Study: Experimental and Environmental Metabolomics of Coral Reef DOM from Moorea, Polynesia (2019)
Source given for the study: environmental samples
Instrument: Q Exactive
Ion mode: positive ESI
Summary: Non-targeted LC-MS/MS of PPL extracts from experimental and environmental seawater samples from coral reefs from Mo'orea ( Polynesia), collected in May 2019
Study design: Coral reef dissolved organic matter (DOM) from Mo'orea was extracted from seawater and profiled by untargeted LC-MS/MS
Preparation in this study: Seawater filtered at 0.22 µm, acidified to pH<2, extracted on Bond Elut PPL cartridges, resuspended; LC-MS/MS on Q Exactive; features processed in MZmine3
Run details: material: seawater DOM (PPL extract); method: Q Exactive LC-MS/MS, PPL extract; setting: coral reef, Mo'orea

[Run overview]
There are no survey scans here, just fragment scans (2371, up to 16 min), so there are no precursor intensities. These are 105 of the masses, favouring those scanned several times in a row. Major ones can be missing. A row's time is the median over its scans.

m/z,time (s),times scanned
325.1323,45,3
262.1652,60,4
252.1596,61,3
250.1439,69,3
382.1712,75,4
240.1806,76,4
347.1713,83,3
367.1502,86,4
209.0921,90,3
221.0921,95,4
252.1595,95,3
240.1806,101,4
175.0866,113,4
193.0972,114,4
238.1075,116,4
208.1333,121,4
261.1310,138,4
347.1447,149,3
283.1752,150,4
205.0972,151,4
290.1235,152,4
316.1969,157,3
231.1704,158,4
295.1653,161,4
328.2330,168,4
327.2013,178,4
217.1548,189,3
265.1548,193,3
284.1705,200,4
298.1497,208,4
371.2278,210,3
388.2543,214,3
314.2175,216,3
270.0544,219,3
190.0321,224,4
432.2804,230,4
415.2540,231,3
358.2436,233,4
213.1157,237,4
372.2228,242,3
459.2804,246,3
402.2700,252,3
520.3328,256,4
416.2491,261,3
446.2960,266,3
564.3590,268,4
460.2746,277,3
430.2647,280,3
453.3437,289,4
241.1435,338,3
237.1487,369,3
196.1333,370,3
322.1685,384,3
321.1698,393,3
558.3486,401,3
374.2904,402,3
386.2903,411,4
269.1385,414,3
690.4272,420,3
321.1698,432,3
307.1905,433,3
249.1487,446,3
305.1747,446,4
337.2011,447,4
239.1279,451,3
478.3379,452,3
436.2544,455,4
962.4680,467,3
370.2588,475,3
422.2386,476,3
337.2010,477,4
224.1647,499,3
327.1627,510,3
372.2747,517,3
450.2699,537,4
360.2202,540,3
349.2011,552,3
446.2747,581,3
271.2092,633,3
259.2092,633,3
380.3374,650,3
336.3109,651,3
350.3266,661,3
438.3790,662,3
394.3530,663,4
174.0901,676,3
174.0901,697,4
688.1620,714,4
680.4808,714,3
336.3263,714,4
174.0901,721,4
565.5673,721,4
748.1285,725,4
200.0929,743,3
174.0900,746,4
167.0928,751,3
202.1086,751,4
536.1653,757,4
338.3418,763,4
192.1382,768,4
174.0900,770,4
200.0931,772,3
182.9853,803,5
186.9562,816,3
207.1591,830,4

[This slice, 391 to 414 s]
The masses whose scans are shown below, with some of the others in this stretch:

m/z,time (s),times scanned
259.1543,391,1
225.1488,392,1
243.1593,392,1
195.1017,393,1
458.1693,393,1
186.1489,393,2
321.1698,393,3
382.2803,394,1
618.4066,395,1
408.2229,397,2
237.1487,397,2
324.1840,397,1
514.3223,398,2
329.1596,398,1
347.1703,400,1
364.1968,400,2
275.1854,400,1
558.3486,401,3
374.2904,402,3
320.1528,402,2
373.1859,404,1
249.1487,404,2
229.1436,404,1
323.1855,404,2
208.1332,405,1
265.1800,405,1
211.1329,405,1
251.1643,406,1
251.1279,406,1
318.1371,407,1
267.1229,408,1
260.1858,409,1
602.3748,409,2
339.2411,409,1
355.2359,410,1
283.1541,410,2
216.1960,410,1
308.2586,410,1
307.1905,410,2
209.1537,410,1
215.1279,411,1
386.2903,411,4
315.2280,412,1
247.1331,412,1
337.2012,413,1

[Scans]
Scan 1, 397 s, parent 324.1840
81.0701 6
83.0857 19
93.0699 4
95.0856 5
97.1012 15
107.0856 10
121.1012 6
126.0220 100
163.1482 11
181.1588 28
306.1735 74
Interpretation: Likely formula C14H29NO5S ([M+H]+, ion C14H30NO5S+). Likely class: Fatty Acyls.
Peak assignments:
306.1735 C14H28NO4S+ loss of H2O
181.1588 C12H21O+
163.1482 C12H19+
126.0220 C2H8NO3S+
121.1012 C9H13+
107.0856 C8H11+
97.1012 C7H13+
95.0856 C7H11+
93.0699 C7H9+
83.0857 C6H11+
81.0701 C6H9+

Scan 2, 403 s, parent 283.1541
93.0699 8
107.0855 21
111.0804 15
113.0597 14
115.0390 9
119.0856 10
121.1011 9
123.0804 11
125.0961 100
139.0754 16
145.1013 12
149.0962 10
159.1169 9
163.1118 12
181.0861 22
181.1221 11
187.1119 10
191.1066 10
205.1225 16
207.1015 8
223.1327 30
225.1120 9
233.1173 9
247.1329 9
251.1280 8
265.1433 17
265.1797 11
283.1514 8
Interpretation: Ion formula C15H23O5+; adduct and structure open.
Peak assignments:
283.1514 precursor
265.1433 C15H21O4+ loss of H2O
251.1280 C14H19O4+ loss of CH4O
247.1329 C15H19O3+ loss of 2 H2O
233.1173 C14H17O3+
225.1120 C12H17O4+ loss of C3H6O
223.1327 C13H19O3+ loss of C2H4O2
207.1015 C12H15O3+ loss of C3H8O2
205.1225 C13H17O2+ loss of C2H6O3
191.1066 C12H15O2+ loss of C3H8O3
187.1119 C13H15O+
181.1221 C11H17O2+
181.0861 C10H13O3+
163.1118 C11H15O+
159.1169 C12H15+
149.0962 C10H13O+
145.1013 C11H13+
139.0754 C8H11O2+
125.0961 C8H13O+
123.0804 C8H11O+
121.1011 C9H13+
119.0856 C9H11+
115.0390 C5H7O3+
113.0597 C6H9O2+
111.0804 C7H11O+
107.0855 C8H11+
93.0699 C7H9+

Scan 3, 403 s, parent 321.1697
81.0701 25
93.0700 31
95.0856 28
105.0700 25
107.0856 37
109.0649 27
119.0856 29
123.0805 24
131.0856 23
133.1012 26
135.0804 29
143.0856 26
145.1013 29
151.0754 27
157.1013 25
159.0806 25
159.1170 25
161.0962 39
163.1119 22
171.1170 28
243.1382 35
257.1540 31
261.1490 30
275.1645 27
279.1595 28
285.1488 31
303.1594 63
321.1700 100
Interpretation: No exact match. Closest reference: artemisinin, CC1CCC2C(C)C(=O)OC3OC4(C)CCC1C32OO4 ([M+H-H2O]+ 265.1434), shifted by +56.0262 (+C3H4O). Ion formula C18H25O5+. The link is tentative.
Peak assignments:
321.1700 precursor
303.1594 C18H23O4+ loss of H2O
285.1488 C18H21O3+ loss of 2 H2O
275.1645 C17H23O3+ loss of CH2O2
261.1490 C16H21O3+ loss of C2H4O2
257.1540 C17H21O2+ loss of CH2O2 + H2O
243.1382 C16H19O2+ loss of C2H6O3
163.1119 C11H15O+
161.0962 C11H13O+
159.1170 C12H15+
159.0806 C11H11O+
151.0754 C9H11O2+
145.1013 C11H13+
143.0856 C11H11+
135.0804 C9H11O+
133.1012 C10H13+
131.0856 C10H11+
123.0805 C8H11O+
119.0856 C9H11+
109.0649 C7H9O+
107.0856 C8H11+
105.0700 C8H9+
95.0856 C7H11+
93.0700 C7H9+
81.0701 C6H9+

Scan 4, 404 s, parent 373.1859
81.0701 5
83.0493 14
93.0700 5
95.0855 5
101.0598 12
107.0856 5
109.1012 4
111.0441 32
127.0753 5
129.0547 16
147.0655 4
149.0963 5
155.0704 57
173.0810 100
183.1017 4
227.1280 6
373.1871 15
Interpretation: Ion formula C18H29O8+; adduct and structure open.
Peak assignments:
373.1871 precursor
227.1280 C12H19O4+
183.1017 C10H15O3+
173.0810 C8H13O4+
155.0704 C8H11O3+
149.0963 C10H13O+
147.0655 C6H11O4+
129.0547 C6H9O3+
127.0753 C7H11O2+
111.0441 C6H7O2+
109.1012 C8H13+
107.0856 C8H11+
101.0598 C5H9O2+
95.0855 C7H11+
93.0700 C7H9+
83.0493 C5H7O+
81.0701 C6H9+

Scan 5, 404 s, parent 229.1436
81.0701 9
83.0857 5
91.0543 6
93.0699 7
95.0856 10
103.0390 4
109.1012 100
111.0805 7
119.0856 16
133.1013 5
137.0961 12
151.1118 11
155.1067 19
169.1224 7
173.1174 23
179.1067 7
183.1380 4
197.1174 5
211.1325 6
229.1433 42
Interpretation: Likely formula C12H20O4 ([M+H]+, ion C12H21O4+).
Peak assignments:
229.1433 precursor
211.1325 C12H19O3+ loss of H2O
197.1174 C11H17O3+ loss of CH4O
183.1380 C11H19O2+ loss of CH2O2
179.1067 C11H15O2+
173.1174 C9H17O3+ loss of C3H4O
169.1224 C10H17O2+ loss of C2H4O2
155.1067 C9H15O2+ loss of C3H6O2
151.1118 C10H15O+ loss of C2H6O3
137.0961 C9H13O+ loss of C3H8O3
133.1013 C10H13+
119.0856 C9H11+
111.0805 C7H11O+
109.1012 C8H13+
103.0390 C4H7O3+
95.0856 C7H11+
93.0699 C7H9+
91.0543 C7H7+
83.0857 C6H11+
81.0701 C6H9+

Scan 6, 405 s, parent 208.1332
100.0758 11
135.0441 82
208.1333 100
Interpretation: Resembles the [M+H]+ spectrum of N-ethyl-4-methoxybenzamide (CCNC(=O)c1ccc(OC)cc1, m/z 180.1019); the precursor differs by +C2H4. That gives C12H17NO2 ([M+H]+). Treat the relationship as a lead only.
Peak assignments:
208.1333 precursor
135.0441 C8H7O2+ loss of C4H11N
100.0758 C5H10NO+

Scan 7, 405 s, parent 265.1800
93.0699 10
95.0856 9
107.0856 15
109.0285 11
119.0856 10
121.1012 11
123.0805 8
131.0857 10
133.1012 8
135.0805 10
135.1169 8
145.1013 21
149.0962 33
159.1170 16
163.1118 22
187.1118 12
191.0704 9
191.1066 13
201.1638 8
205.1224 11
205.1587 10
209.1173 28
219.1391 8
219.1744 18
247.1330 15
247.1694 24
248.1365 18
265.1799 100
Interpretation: Ion formula C16H25O3+; adduct and structure open.
Peak assignments:
265.1799 precursor
247.1694 C16H23O2+ loss of H2O
219.1744 C15H23O+ loss of CH2O2
219.1391 C14H19O2+ loss of C2H6O
209.1173 C12H17O3+ loss of C4H8
205.1587 C14H21O+ loss of C2H4O2
205.1224 C13H17O2+ loss of C3H8O
201.1638 C15H21+ loss of CH2O2 + H2O
191.1066 C12H15O2+ loss of C4H10O
187.1118 C13H15O+
163.1118 C11H15O+
159.1170 C12H15+
149.0962 C10H13O+
145.1013 C11H13+
135.1169 C10H15+
135.0805 C9H11O+
133.1012 C10H13+
131.0857 C10H11+
123.0805 C8H11O+
121.1012 C9H13+
119.0856 C9H11+
109.0285 C6H5O2+
107.0856 C8H11+
95.0856 C7H11+
93.0699 C7H9+

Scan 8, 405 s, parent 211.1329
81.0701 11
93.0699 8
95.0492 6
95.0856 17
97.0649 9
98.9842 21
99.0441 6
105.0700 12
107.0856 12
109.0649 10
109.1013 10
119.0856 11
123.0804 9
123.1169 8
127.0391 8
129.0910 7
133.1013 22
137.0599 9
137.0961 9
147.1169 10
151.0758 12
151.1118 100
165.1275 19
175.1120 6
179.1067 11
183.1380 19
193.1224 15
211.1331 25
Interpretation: Elutes with scan 5, and the two masses fit one molecule, C12H20O4, as [M+H]+ there and [M+H-H2O]+ here. That would make the ion C12H19O3+.
Peak assignments:
211.1331 precursor
193.1224 C12H17O2+ loss of H2O
183.1380 C11H19O2+ loss of CO
179.1067 C11H15O2+ loss of CH4O
175.1120 C12H15O+ loss of 2 H2O
165.1275 C11H17O+ loss of CH2O2
151.1118 C10H15O+ loss of C2H4O2
151.0758 C9H11O2+ loss of C3H8O
147.1169 C11H15+ loss of CH2O2 + H2O
137.0961 C9H13O+ loss of C3H6O2
137.0599 C8H9O2+ loss of C4H10O
133.1013 C10H13+ loss of C2H6O3
129.0910 C7H13O2+ loss of C5H6O
127.0391 C6H7O3+ loss of C6H12
123.1169 C9H15+ loss of C3H4O3
123.0804 C8H11O+ loss of C4H8O2
119.0856 C9H11+ loss of C3H8O3
109.1013 C8H13+
109.0649 C7H9O+
107.0856 C8H11+
105.0700 C8H9+
99.0441 C5H7O2+
97.0649 C6H9O+
95.0856 C7H11+
95.0492 C6H7O+
93.0699 C7H9+
81.0701 C6H9+

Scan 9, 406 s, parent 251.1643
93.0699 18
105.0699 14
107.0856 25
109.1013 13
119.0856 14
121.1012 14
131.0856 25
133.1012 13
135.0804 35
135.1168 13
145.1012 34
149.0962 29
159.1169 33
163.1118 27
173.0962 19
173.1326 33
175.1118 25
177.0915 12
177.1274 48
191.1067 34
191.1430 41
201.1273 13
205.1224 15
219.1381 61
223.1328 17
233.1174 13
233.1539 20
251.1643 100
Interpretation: Ion formula C15H23O3+; adduct and structure open.
Peak assignments:
251.1643 precursor
233.1539 C15H21O2+ loss of H2O
223.1328 C13H19O3+ loss of C2H4
219.1381 C14H19O2+ loss of CH4O
205.1224 C13H17O2+ loss of C2H6O
201.1273 C14H17O+
191.1430 C13H19O+ loss of C2H4O2
191.1067 C12H15O2+ loss of C3H8O
177.1274 C12H17O+ loss of C3H6O2
177.0915 C11H13O2+ loss of C4H10O
175.1118 C12H15O+ loss of C3H8O2
173.1326 C13H17+ loss of C2H6O3
173.0962 C12H13O+
163.1118 C11H15O+ loss of C4H8O2
159.1169 C12H15+ loss of C3H8O3
149.0962 C10H13O+
145.1012 C11H13+
135.1168 C10H15+
135.0804 C9H11O+
133.1012 C10H13+
131.0856 C10H11+
121.1012 C9H13+
119.0856 C9H11+
109.1013 C8H13+
107.0856 C8H11+
105.0699 C8H9+
93.0699 C7H9+

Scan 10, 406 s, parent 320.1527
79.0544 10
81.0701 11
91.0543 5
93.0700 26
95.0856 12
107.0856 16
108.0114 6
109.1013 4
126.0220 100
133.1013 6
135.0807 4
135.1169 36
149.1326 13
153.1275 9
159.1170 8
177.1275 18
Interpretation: Ion formula C14H26NO5S+; adduct and structure open.
Peak assignments:
177.1275 C12H17O+
159.1170 C12H15+
153.1275 C10H17O+
149.1326 C11H17+
135.1169 C10H15+
135.0807 C9H11O+
133.1013 C10H13+
126.0220 C2H8NO3S+
109.1013 C8H13+
108.0114 C2H6NO2S+
107.0856 C8H11+
95.0856 C7H11+
93.0700 C7H9+
91.0543 C7H7+
81.0701 C6H9+
79.0544 C6H7+

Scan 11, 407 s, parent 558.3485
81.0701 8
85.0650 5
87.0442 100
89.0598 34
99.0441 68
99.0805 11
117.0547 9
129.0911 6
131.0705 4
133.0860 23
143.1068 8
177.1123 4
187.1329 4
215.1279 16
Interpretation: Likely formula C25H48O12 ([M+NH4]+, ion C25H52NO12+).
Peak assignments:
215.1279 C11H19O4+
187.1329 C10H19O3+
177.1123 C8H17O4+
143.1068 C8H15O2+
133.0860 C6H13O3+
131.0705 C6H11O3+
129.0911 C7H13O2+
117.0547 C5H9O3+
99.0805 C6H11O+
99.0441 C5H7O2+
89.0598 C4H9O2+
87.0442 C4H7O2+
85.0650 C5H9O+
81.0701 C6H9+

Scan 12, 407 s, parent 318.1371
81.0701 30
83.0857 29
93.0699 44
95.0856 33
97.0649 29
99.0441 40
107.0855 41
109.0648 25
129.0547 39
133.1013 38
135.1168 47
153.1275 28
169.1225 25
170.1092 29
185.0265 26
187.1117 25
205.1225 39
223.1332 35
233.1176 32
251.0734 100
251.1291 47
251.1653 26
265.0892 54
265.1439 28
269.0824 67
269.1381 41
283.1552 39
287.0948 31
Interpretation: Likely formula C14H20O5S ([M+NH4]+, ion C14H24NO5S+).
Peak assignments:
287.0948 C13H19O5S+ loss of CH5N
269.1381 C14H21O5+ loss of H3NS
265.0892 C14H17O3S+ loss of 2 H2O + NH3
251.0734 C13H15O3S+
233.1176 C14H17O3+
223.1332 C13H19O3+ loss of CH5NO2S
205.1225 C13H17O2+
187.1117 C13H15O+
185.0265 C8H9O3S+
170.1092 C13H14+•
169.1225 C10H17O2+
153.1275 C10H17O+
135.1168 C10H15+
133.1013 C10H13+
129.0547 C6H9O3+
109.0648 C7H9O+
107.0855 C8H11+
99.0441 C5H7O2+
97.0649 C6H9O+
95.0856 C7H11+
93.0699 C7H9+
83.0857 C6H11+
81.0701 C6H9+

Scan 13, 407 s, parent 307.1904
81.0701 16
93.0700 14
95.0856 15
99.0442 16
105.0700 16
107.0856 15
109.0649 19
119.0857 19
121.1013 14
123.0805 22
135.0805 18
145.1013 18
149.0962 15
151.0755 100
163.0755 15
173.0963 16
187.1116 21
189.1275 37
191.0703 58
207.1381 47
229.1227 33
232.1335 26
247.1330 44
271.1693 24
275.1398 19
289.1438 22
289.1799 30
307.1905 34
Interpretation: Ion formula C18H27O4+; adduct and structure open.
Peak assignments:
307.1905 precursor
289.1799 C18H25O3+ loss of H2O
271.1693 C18H23O2+ loss of 2 H2O
247.1330 C15H19O3+ loss of C3H8O
229.1227 C15H17O2+
207.1381 C13H19O2+
191.0703 C11H11O3+
189.1275 C13H17O+
187.1116 C13H15O+
173.0963 C12H13O+
163.0755 C10H11O2+
151.0755 C9H11O2+
149.0962 C10H13O+
145.1013 C11H13+
135.0805 C9H11O+
123.0805 C8H11O+
121.1013 C9H13+
119.0857 C9H11+
109.0649 C7H9O+
107.0856 C8H11+
105.0700 C8H9+
99.0442 C5H7O2+
95.0856 C7H11+
93.0700 C7H9+
81.0701 C6H9+

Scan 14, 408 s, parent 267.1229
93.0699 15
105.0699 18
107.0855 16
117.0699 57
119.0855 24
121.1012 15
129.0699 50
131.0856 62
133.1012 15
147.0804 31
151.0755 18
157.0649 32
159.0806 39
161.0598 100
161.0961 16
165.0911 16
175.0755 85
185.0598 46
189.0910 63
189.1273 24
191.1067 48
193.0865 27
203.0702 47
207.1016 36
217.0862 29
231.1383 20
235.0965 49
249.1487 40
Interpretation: Ion formula C14H19O5+; adduct and structure open.
Peak assignments:
235.0965 C13H15O4+ loss of CH4O
217.0862 C13H13O3+
207.1016 C12H15O3+ loss of C2H4O2
203.0702 C12H11O3+
193.0865 C11H13O3+ loss of C3H6O2
191.1067 C12H15O2+ loss of C2H4O3
189.1273 C13H17O+ loss of CH2O4
189.0910 C12H13O2+ loss of C2H6O3
185.0598 C12H9O2+
175.0755 C11H11O2+ loss of C3H8O3
165.0911 C10H13O2+
161.0961 C11H13O+
161.0598 C10H9O2+
159.0806 C11H11O+
157.0649 C11H9O+
151.0755 C9H11O2+
147.0804 C10H11O+
133.1012 C10H13+
131.0856 C10H11+
129.0699 C10H9+
121.1012 C9H13+
119.0855 C9H11+
117.0699 C9H9+
107.0855 C8H11+
105.0699 C8H9+
93.0699 C7H9+

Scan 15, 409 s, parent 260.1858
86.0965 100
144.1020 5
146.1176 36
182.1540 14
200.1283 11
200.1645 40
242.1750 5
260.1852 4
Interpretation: Ion formula C13H26NO4+; adduct and structure open.
Peak assignments:
260.1852 precursor
242.1750 C13H24NO3+ loss of H2O
200.1645 C11H22NO2+ loss of C2H4O2
200.1283 C10H18NO3+ loss of C3H8O
182.1540 C11H20NO+ loss of C2H6O3
146.1176 C7H16NO2+
144.1020 C7H14NO2+
86.0965 C5H12N+

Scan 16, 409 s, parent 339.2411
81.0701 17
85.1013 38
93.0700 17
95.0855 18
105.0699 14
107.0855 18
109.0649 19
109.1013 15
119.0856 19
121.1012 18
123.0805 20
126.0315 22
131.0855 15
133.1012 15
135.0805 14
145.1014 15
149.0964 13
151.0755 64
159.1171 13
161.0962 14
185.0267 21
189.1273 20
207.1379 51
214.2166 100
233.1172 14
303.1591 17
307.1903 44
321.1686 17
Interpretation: Low-mass fragments fit 159.1171 C12H15+, 149.0964 C10H13O+, 145.1014 C11H13+, 135.0805 C9H11O+, 133.1012 C10H13+, 131.0855 C10H11+, 123.0805 C8H11O+, 121.1012 C9H13+, 119.0856 C9H11+, 109.1013 C8H13+, 109.0649 C7H9O+, 107.0855 C8H11+, 105.0699 C8H9+, 95.0855 C7H11+, 93.0700 C7H9+, 85.1013 C6H13+, 81.0701 C6H9+. No formula scored well. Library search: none.

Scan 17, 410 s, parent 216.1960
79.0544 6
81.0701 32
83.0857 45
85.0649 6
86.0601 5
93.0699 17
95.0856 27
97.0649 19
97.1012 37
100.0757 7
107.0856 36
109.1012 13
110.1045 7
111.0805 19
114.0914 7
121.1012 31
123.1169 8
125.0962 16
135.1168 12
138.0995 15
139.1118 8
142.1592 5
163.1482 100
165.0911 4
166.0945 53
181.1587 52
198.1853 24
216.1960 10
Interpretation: Ion formula C12H26NO2+; adduct and structure open.
Peak assignments:
216.1960 precursor
198.1853 C12H24NO+ loss of H2O
181.1587 C12H21O+ loss of H2O + NH3
163.1482 C12H19+ loss of 2 H2O + NH3
139.1118 C9H15O+
135.1168 C10H15+
123.1169 C9H15+
121.1012 C9H13+
111.0805 C7H11O+
109.1012 C8H13+
107.0856 C8H11+
97.1012 C7H13+
97.0649 C6H9O+
95.0856 C7H11+
93.0699 C7H9+
85.0649 C5H9O+
83.0857 C6H11+
81.0701 C6H9+
79.0544 C6H7+

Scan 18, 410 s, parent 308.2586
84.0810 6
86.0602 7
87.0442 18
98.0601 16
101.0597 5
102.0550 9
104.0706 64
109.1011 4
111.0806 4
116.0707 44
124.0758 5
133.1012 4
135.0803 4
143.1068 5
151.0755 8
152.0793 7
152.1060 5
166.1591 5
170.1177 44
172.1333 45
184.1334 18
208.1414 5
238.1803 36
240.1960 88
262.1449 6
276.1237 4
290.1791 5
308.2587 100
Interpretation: Ion formula C19H34NO2+; adduct and structure open.
Peak assignments:
308.2587 precursor
240.1960 C14H26NO2+ loss of C5H8
238.1803 C14H24NO2+ loss of C5H10
184.1334 C10H18NO2+
172.1333 C9H18NO2+
170.1177 C9H16NO2+
166.1591 C11H20N+
151.0755 C9H11O2+
143.1068 C8H15O2+
135.0803 C9H11O+
133.1012 C10H13+
124.0758 C7H10NO+
116.0707 C5H10NO2+
111.0806 C7H11O+
109.1011 C8H13+
104.0706 C4H10NO2+
102.0550 C4H8NO2+
101.0597 C5H9O2+
98.0601 C5H8NO+
87.0442 C4H7O2+
86.0602 C4H8NO+
84.0810 C5H10N+

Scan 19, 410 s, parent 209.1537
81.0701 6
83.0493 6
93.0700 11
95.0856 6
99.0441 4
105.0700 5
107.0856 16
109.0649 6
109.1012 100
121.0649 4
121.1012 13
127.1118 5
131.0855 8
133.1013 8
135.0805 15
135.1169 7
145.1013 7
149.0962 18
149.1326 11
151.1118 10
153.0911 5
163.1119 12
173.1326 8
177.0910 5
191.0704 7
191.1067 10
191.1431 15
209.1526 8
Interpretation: Ion formula C13H21O2+; adduct and structure open.
Peak assignments:
209.1526 precursor
191.1431 C13H19O+ loss of H2O
173.1326 C13H17+ loss of 2 H2O
163.1119 C11H15O+ loss of C2H6O
153.0911 C9H13O2+ loss of C4H8
151.1118 C10H15O+ loss of C3H6O
149.1326 C11H17+ loss of C2H4O2
149.0962 C10H13O+ loss of C3H8O
145.1013 C11H13+
135.1169 C10H15+ loss of C3H6O2
135.0805 C9H11O+ loss of C4H10O
133.1013 C10H13+ loss of C3H8O2
131.0855 C10H11+
127.1118 C8H15O+ loss of C5H6O
121.1012 C9H13+ loss of C4H8O2
121.0649 C8H9O+ loss of C5H12O
109.1012 C8H13+
109.0649 C7H9O+
107.0856 C8H11+
105.0700 C8H9+
99.0441 C5H7O2+
95.0856 C7H11+
93.0700 C7H9+
83.0493 C5H7O+
81.0701 C6H9+

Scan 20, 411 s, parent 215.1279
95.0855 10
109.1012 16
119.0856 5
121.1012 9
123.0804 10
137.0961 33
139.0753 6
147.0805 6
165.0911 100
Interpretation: Ion formula C11H19O4+; adduct and structure open.
Peak assignments:
165.0911 C10H13O2+
147.0805 C10H11O+
139.0753 C8H11O2+ loss of C3H8O2
137.0961 C9H13O+ loss of C2H6O3
123.0804 C8H11O+ loss of C3H8O3
121.1012 C9H13+ loss of C2H6O4
119.0856 C9H11+
109.1012 C8H13+
95.0855 C7H11+

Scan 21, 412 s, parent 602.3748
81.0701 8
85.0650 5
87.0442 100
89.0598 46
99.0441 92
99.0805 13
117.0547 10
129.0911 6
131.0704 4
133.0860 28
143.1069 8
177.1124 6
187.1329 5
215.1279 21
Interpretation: Likely formula C27H52O13 ([M+NH4]+, ion C27H56NO13+).
Peak assignments:
215.1279 C11H19O4+
187.1329 C10H19O3+
177.1124 C8H17O4+
143.1069 C8H15O2+
133.0860 C6H13O3+
131.0704 C6H11O3+
129.0911 C7H13O2+
117.0547 C5H9O3+
99.0805 C6H11O+
99.0441 C5H7O2+
89.0598 C4H9O2+
87.0442 C4H7O2+
85.0650 C5H9O+
81.0701 C6H9+

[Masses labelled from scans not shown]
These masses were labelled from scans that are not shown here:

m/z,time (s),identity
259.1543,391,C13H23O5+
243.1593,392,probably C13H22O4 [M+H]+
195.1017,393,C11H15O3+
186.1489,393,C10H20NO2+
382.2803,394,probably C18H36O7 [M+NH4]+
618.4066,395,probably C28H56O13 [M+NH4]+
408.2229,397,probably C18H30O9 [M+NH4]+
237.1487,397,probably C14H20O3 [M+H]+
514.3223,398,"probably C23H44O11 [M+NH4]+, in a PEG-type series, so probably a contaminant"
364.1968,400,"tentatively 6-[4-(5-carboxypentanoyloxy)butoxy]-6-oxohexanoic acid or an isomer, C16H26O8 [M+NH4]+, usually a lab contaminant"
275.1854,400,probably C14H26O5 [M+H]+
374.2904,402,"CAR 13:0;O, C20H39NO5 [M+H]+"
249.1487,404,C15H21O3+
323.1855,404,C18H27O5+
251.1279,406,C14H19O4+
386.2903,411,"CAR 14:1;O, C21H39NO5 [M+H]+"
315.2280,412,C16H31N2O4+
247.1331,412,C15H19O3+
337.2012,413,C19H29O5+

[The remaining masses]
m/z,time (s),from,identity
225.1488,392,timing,probably [M+H-H2O]+ of the molecule that gives 243.1593 (C13H22O4)
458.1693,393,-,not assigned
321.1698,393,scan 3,C18H25O5+
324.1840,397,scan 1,probably C14H29NO5S [M+H]+
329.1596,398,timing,"probably [M+H-H2O]+ of the molecule that gives 364.1968 (C16H26O8), usually a lab contaminant"
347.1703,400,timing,"probably [M+H]+ of the molecule that gives 364.1968 (C16H26O8), usually a lab contaminant"
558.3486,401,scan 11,"probably C25H48O12 [M+NH4]+, in a PEG-type series, so probably a contaminant"
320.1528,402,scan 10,C14H26NO5S+
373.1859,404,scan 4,C18H29O8+
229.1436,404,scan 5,probably C12H20O4 [M+H]+
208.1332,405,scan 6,probably C12H17NO2 [M+H]+
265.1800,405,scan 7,C16H25O3+
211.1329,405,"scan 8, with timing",probably [M+H-H2O]+ of the molecule that gives 229.1436 (C12H20O4)
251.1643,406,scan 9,C15H23O3+
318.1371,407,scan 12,probably C14H20O5S [M+NH4]+
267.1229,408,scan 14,C14H19O5+
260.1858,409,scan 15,C13H26NO4+
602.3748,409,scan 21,"probably C27H52O13 [M+NH4]+, in a PEG-type series, so probably a contaminant"
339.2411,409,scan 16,not assigned
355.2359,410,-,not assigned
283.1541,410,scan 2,C15H23O5+
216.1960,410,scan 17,C12H26NO2+
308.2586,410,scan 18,C19H34NO2+
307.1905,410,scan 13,C18H27O4+
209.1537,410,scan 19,C13H21O2+
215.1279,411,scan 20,C11H19O4+

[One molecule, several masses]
- At 392 s, 2 masses probably come from one molecule, C13H22O4: 243.1593 [M+H]+ and 225.1488 [M+H-H2O]+.
- At 400 s, 3 masses probably come from one molecule, tentatively 6-[4-(5-carboxypentanoyloxy)butoxy]-6-oxohexanoic acid or an isomer (C16H26O8), usually a lab contaminant: 364.1968 [M+NH4]+, 347.1703 [M+H]+ and 329.1596 [M+H-H2O]+.
- At 404 s, 2 masses probably come from one molecule, C12H20O4: 229.1436 [M+H]+ and 211.1329 [M+H-H2O]+.